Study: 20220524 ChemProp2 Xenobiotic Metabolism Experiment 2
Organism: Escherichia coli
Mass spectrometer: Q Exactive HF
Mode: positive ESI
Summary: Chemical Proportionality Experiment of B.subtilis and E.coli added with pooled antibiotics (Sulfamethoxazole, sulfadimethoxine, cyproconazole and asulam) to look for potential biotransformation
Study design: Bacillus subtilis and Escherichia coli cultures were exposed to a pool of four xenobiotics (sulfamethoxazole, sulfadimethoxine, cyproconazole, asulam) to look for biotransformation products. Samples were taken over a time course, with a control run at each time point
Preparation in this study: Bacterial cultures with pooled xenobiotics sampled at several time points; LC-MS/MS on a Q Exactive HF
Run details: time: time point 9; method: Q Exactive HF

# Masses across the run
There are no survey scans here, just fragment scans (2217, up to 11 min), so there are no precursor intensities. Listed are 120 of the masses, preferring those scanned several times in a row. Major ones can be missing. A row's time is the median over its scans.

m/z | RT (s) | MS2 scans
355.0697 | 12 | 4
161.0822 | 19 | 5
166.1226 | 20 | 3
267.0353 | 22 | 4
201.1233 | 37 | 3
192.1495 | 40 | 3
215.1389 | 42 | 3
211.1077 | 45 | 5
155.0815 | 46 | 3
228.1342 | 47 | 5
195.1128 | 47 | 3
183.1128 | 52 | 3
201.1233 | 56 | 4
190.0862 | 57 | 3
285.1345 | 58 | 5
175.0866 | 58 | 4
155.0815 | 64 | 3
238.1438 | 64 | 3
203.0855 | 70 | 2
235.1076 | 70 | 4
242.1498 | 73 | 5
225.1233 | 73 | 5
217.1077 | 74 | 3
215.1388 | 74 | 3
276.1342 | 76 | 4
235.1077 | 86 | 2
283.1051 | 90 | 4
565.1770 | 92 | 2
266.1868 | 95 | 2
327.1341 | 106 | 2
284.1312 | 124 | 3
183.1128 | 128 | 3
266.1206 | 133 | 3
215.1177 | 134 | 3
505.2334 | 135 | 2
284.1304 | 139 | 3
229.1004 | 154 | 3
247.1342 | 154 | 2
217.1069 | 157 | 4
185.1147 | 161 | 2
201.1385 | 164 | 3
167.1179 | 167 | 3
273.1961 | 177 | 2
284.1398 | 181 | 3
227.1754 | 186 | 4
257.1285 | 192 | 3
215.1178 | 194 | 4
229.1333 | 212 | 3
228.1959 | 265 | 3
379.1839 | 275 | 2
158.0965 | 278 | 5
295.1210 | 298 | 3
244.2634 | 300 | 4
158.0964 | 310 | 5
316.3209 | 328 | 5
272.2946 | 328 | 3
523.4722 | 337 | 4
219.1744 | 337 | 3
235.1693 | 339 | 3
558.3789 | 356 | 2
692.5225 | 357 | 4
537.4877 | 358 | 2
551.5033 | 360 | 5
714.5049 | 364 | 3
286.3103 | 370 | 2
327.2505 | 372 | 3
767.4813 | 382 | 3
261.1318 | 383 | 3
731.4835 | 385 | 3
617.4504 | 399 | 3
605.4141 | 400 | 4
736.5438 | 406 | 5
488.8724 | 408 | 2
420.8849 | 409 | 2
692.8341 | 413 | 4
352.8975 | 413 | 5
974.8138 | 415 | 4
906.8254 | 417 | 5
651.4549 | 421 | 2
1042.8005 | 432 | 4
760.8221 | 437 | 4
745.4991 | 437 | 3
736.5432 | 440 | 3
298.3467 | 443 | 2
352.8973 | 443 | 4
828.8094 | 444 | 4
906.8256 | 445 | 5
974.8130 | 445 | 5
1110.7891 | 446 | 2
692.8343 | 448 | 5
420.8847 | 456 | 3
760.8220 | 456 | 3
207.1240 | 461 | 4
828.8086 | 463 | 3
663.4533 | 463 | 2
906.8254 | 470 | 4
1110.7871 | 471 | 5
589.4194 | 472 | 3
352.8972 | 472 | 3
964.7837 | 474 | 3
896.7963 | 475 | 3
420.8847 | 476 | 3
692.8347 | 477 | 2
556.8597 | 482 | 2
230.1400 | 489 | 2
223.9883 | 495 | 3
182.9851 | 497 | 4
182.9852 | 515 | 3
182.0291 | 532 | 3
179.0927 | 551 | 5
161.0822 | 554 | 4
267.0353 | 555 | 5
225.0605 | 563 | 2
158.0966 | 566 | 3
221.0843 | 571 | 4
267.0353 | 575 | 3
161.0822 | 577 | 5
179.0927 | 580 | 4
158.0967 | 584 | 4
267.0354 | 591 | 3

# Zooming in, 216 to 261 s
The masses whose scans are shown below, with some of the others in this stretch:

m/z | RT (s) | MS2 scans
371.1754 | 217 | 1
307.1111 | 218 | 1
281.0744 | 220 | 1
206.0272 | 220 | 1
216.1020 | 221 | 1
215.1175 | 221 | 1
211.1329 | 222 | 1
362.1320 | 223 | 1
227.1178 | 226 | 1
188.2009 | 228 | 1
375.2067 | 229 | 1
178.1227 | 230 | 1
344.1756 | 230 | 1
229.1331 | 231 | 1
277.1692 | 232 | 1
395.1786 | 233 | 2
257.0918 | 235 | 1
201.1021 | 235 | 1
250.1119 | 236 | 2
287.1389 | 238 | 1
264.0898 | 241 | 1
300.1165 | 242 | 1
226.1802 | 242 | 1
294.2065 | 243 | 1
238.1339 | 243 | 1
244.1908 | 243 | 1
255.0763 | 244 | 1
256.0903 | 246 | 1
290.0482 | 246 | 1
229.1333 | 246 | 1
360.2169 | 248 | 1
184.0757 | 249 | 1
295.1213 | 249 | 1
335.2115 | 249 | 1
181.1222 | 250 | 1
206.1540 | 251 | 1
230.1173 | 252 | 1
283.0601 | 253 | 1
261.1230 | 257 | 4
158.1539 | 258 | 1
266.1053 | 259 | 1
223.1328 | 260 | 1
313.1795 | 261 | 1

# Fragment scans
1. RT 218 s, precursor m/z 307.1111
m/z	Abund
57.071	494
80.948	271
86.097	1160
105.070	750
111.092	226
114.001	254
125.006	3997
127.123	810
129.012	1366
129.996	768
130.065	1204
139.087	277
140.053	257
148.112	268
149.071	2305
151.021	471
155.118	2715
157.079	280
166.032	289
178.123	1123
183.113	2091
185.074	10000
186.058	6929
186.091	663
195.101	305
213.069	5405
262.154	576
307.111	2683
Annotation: Tentative formulas, best first: C15H19N2O3S+, score 0.76. If right, neutral C15H18N2O3S, [M+H]+. Under C15H19N2O3S+: peaks explained: 213.069 C9H13N2O2S+, 186.091 C12H12NO+, 186.058 C8H12NO2S+, 185.074 C8H13N2OS+, 183.113 C9H15N2O2+, 178.123 C11H16NO+, 155.118 C8H15N2O+, 151.021 C8H7OS+, 149.071 C8H9N2O+, 130.065 C9H8N+, 129.996 C4H4NO2S+, 129.012 C4H5N2OS+, 127.123 C7H15N2+, 125.006 C6H5OS+, 105.070 C8H9+, 86.097 C5H12N+, 57.071 C4H9+. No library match.

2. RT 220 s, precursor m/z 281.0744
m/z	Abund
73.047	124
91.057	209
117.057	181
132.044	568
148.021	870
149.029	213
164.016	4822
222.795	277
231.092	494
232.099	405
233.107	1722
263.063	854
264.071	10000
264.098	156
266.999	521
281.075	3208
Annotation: Likely formula C16H12N2OS ([M+H]+, ion C16H13N2OS+).
Candidates for C16H12N2OS [M+H]+, with the chance of each:
- 3-(1H-indol-3-ylsulfinyl)-1H-indole, O=S(c1c[nH]c2ccccc12)c1c[nH]c2ccccc12, p=34%
- 2-(1H-indol-2-ylsulfinyl)-1H-indole, O=S(c1cc2ccccc2[nH]1)c1cc2ccccc2[nH]1, p=10%
- none of these, p=56%
Assigned peaks:
- 281.075: C16H13N2OS+ (precursor)
- 264.071: C16H12N2S+•
- 263.063: C16H11N2S+ (loss of H2O)
- 233.107: C16H13N2+ (loss of OS)
- 231.092: C16H11N2+ (loss of H2OS)
- 164.016: C8H6NOS+
- 148.021: C8H6NS+
- 132.044: C8H6NO+

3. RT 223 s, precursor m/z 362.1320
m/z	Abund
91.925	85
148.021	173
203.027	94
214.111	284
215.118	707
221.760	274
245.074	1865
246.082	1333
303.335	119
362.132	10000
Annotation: Best formula C21H19N3OS as [M+H]+; not identified further.
Assigned peaks:
- 362.132: C21H20N3OS+ (precursor)
- 246.082: C13H14N2OS+•
- 245.074: C13H13N2OS+
- 215.118: C13H15N2O+
- 214.111: C13H14N2O+•
- 203.027: C10H7N2OS+
- 148.021: C8H6NS+

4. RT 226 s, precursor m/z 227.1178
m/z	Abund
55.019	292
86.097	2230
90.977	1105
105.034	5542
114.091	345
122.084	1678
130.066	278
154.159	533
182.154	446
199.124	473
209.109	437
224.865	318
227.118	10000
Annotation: Composition C14H15N2O+; not identified further.
Assigned peaks:
- 227.118: C14H15N2O+ (precursor)
- 199.124: C13H15N2+ (loss of CO)
- 130.066: C9H8N+ (loss of C5H7NO)
- 122.084: C7H10N2+•
- 105.034: C7H5O+
- 55.019: C3H3O+

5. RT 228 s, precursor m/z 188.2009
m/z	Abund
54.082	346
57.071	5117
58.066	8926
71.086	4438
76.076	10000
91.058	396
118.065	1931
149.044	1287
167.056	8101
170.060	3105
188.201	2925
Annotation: Likely formula C11H25NO ([M+H]+, ion C11H26NO+).
Candidates for C11H25NO [M+H]+, with the chance of each:
- CCCCC(CC)COCCCN, p=26%
- 3-(octan-3-ylamino)propan-1-ol, CCCCCC(CC)NCCCO, p=12%
- CCCCCC(CC)NCC(C)O (in silico), p=9%
- none of these, p=53%
Assigned peaks:
- 188.201: C11H26NO+ (precursor)
- 76.076: C3H10NO+
- 71.086: C5H11+
- 58.066: C3H8N+
- 57.071: C4H9+

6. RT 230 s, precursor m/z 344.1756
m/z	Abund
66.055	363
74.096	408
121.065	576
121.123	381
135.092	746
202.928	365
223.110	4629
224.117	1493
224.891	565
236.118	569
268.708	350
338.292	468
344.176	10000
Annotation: Fragments with one fitting formula: 135.092 C8H11N2+, 121.065 C8H9O+, 74.096 C4H12N+. Formula: undetermined. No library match.

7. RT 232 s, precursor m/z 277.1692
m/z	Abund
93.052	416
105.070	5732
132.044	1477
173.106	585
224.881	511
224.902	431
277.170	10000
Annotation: Best ion formula, uncertain: C19H21N2+. A better scan would help confirm this.
Assigned peaks:
- 277.170: C19H21N2+ (precursor)
- 105.070: C8H9+

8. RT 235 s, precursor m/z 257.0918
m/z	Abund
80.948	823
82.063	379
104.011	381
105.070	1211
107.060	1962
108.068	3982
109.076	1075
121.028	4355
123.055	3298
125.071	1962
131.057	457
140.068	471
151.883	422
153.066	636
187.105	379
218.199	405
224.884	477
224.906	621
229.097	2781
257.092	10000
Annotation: Composition C14H13N2O3+; not identified further.
Assigned peaks:
- 257.092: C14H13N2O3+ (precursor)
- 229.097: C13H13N2O2+ (loss of CO)
- 153.066: C7H9N2O2+
- 125.071: C6H9N2O+
- 123.055: C6H7N2O+
- 121.028: C7H5O2+
- 109.076: C6H9N2+
- 108.068: C6H8N2+•
- 107.060: C6H7N2+
- 105.070: C8H9+

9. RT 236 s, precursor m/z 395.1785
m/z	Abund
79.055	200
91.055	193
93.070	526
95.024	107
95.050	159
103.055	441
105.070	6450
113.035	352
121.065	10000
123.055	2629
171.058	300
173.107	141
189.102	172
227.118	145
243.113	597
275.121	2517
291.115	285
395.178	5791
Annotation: Composition C23H27N2O2S+; not identified further.
Assigned peaks:
- 395.178: C23H27N2O2S+ (precursor)
- 275.121: C15H19N2OS+
- 243.113: C14H15N2O2+
- 123.055: C6H7N2O+
- 121.065: C8H9O+
- 105.070: C8H9+
- 103.055: C8H7+
- 93.070: C7H9+

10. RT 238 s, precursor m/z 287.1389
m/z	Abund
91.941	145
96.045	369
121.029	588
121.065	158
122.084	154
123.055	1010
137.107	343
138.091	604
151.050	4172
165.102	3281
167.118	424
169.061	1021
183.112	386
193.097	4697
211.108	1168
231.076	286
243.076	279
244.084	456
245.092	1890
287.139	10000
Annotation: Likely formula C16H18N2O3 ([M+H]+, ion C16H19N2O3+).
Assigned peaks:
- 287.139: C16H19N2O3+ (precursor)
- 245.092: C13H13N2O3+ (loss of C3H6)
- 243.076: C13H11N2O3+ (loss of C3H8)
- 231.076: C12H11N2O3+ (loss of C4H8)
- 211.108: C10H15N2O3+ (loss of C6H4)
- 193.097: C10H13N2O2+ (loss of C6H6O)
- 183.112: C9H15N2O2+
- 169.061: C7H9N2O3+
- 167.118: C9H15N2O+
- 165.102: C9H13N2O+
- 151.050: C7H7N2O2+
- 138.091: C8H12NO+
- 137.107: C8H13N2+
- 123.055: C6H7N2O+
- 121.029: C7H5O2+
- 96.045: C5H6NO+

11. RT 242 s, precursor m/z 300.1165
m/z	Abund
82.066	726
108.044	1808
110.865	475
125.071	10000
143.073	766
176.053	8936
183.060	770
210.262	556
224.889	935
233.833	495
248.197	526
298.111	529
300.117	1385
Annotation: Best ion formula, uncertain: C16H18N3OS+.
Assigned peaks:
- 183.060: C8H11N2OS+
- 176.053: C10H10NS+
- 125.071: C6H9N2O+
- 108.044: C6H6NO+
- 82.066: C5H8N+

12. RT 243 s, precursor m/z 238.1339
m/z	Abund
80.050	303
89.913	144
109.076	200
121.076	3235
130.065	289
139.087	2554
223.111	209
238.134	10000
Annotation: Likely formula C15H15N3 ([M+H]+, ion C15H16N3+). Likely class: Indoles and derivatives.
Candidates for C15H15N3 [M+H]+, with the chance of each:
- Cc1cnc(Cc2c[nH]c3ccccc23)c(C)n1 (in silico), p=8%
- Cc1cnc(C)c(Cc2c[nH]c3ccccc23)n1 (in silico), p=7%
- none of these, p=85%
Assigned peaks:
- 238.134: C15H16N3+ (precursor)
- 130.065: C9H8N+
- 121.076: C7H9N2+
- 109.076: C6H9N2+
- 80.050: C5H6N+

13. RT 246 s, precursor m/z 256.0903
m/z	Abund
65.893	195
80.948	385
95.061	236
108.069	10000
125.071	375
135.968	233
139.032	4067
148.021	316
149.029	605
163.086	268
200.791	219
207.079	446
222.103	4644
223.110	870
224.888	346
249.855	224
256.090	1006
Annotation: Likely formula C14H13N3S ([M+H]+, ion C14H14N3S+). Likely class: Indoles and derivatives.
Assigned peaks:
- 256.090: C14H14N3S+ (precursor)
- 222.103: C14H12N3+ (loss of H2S)
- 139.032: C6H7N2S+
- 108.069: C6H8N2+•

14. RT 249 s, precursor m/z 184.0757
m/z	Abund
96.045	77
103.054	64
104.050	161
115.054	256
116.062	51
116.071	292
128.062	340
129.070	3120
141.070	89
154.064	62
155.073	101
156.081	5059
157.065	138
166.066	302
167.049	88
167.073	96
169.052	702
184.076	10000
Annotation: Composition C12H10NO+; not identified further.
Assigned peaks:
- 184.076: C12H10NO+ (precursor)
- 169.052: C11H7NO+•
- 166.066: C12H8N+ (loss of H2O)
- 156.081: C11H10N+ (loss of CO)
- 129.070: C10H9+ (loss of C2HNO)
- 115.054: C9H7+ (loss of C3H3NO)

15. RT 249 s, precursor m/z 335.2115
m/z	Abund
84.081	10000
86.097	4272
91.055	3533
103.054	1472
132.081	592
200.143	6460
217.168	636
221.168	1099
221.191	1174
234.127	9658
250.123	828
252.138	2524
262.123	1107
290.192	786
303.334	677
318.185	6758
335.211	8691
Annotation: Best ion formula, uncertain: C22H27N2O+.
Candidates for C22H26N2O [M+H]+, with the chance of each:
- N-[2-(2-benzyl-1H-indol-3-yl)ethyl]pentanamide, CCCCC(=O)NCCc1c(Cc2ccccc2)[nH]c2ccccc12, p=34%
- none of these, p=66%
Assigned peaks:
- 335.211: C22H27N2O+ (precursor)
- 318.185: C22H24NO+ (loss of NH3)
- 262.123: C18H16NO+ (loss of C4H11N)
- 252.138: C17H18NO+ (loss of C5H9N)
- 250.123: C17H16NO+ (loss of C5H11N)
- 234.127: C17H16N+
- 200.143: C14H18N+
- 132.081: C9H10N+
- 103.054: C8H7+
- 91.055: C7H7+
- 86.097: C5H12N+
- 84.081: C5H10N+

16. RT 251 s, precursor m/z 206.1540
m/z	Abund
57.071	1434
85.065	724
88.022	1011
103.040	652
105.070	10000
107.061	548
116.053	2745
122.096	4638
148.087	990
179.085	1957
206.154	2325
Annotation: Likely formula C13H19NO ([M+H]+, ion C13H20NO+). Likely class: Fatty Acyls.
Candidates for C13H19NO [M+H]+, with the chance of each:
- N-(2-phenylethyl)pentanamide, CCCCC(=O)NCCc1ccccc1, p=19%
- 3-methyl-n-(2-phenylethyl)butanamide, CC(C)CC(=O)NCCc1ccccc1, p=19%
- 2-Methylbutyric acid 2-phenylethylamide, CCC(C)C(=O)NCCc1ccccc1, p=3%
- none of these, p=59%
Assigned peaks:
- 206.154: C13H20NO+ (precursor)
- 122.096: C8H12N+ (loss of C5H8O)
- 105.070: C8H9+
- 85.065: C5H9O+
- 57.071: C4H9+

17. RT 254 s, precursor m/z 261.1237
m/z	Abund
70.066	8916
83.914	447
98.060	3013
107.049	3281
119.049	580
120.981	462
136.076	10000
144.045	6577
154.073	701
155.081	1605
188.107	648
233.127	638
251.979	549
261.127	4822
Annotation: Neutral formula C14H16N2O3 ([M+H]+); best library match cyclo(tyrosyl-prolyl), SMILES C1(O)=NC(Cc2ccc(O)cc2)C(=O)N2CCCC12. Compound class: Organic acids and derivatives > Carboxylic acids and derivatives.
Assigned peaks:
- 188.107: C12H14NO+ (loss of C2H3NO2)
- 155.081: C7H11N2O2+ (*C1N=C(O)C2CCCN2C1=O)
- 136.076: C8H10NO+ tyrosine immonium
- 119.049: C8H7O+
- 107.049: C7H7O+ hydroxybenzyl
- 98.060: C5H8NO+
- 70.066: C4H8N+ pyrrolinium (proline/pyrrolidine immonium)

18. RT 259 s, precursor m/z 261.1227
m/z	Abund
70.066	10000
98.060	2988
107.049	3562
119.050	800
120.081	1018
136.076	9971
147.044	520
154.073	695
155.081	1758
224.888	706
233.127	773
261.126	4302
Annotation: [M+H]+ of cyclo(tyrosyl-prolyl) (C14H16N2O3); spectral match. O=C1C(Cc2ccc(O)cc2)N=C(O)C2CCCN12. (Organic acids and derivatives / Carboxylic acids and derivatives).
Assigned peaks:
- 261.126: C14H17N2O3+ (precursor)
- 155.081: C7H11N2O2+ (*C1N=C(O)C2CCCN2C1=O)
- 147.044: C9H7O2+
- 136.076: C8H10NO+ tyrosine immonium
- 119.050: C8H7O+
- 107.049: C7H7O+ hydroxybenzyl
- 98.060: C5H8NO+
- 70.066: C4H8N+ pyrrolinium (proline/pyrrolidine immonium)

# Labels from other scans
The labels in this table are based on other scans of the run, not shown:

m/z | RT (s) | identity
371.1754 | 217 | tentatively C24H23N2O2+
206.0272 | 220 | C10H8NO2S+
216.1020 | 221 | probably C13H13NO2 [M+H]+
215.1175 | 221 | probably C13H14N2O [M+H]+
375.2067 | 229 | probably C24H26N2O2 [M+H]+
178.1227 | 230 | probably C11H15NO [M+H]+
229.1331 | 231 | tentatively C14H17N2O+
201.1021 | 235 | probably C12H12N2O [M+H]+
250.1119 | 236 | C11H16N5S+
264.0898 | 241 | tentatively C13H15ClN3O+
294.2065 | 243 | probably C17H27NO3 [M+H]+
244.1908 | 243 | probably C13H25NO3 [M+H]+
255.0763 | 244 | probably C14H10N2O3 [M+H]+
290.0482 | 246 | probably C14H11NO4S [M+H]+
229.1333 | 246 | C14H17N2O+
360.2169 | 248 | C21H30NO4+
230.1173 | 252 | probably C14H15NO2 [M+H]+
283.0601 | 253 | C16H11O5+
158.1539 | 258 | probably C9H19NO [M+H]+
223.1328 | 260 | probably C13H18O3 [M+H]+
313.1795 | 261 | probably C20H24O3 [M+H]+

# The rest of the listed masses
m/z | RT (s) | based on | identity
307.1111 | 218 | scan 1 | unassigned
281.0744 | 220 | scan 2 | probably C16H12N2OS [M+H]+
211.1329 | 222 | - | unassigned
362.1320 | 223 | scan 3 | probably C21H19N3OS [M+H]+
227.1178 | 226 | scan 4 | C14H15N2O+
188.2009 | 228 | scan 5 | probably C11H25NO [M+H]+
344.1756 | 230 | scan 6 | unassigned
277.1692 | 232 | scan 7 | tentatively C19H21N2+
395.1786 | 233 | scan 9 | C23H27N2O2S+
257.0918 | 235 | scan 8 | C14H13N2O3+
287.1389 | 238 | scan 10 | probably C16H18N2O3 [M+H]+
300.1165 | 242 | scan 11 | tentatively C16H18N3OS+
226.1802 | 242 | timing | probably [M+H-H2O]+ of the molecule that gives 244.1908 (C13H25NO3)
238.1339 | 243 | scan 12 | probably C15H15N3 [M+H]+
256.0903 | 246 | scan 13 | probably C14H13N3S [M+H]+
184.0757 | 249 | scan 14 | C12H10NO+
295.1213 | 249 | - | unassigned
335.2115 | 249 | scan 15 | tentatively C22H27N2O+
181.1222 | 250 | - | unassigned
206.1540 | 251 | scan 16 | probably C13H19NO [M+H]+
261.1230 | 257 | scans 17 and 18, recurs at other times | putatively cyclo(tyrosyl-prolyl), C14H16N2O3 [M+H]+ (perhaps background, or a peak's tail)
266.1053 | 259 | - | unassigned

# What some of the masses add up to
- At 243 s, 2 masses probably come from one molecule, C13H25NO3: 244.1908 [M+H]+ and 226.1802 [M+H-H2O]+.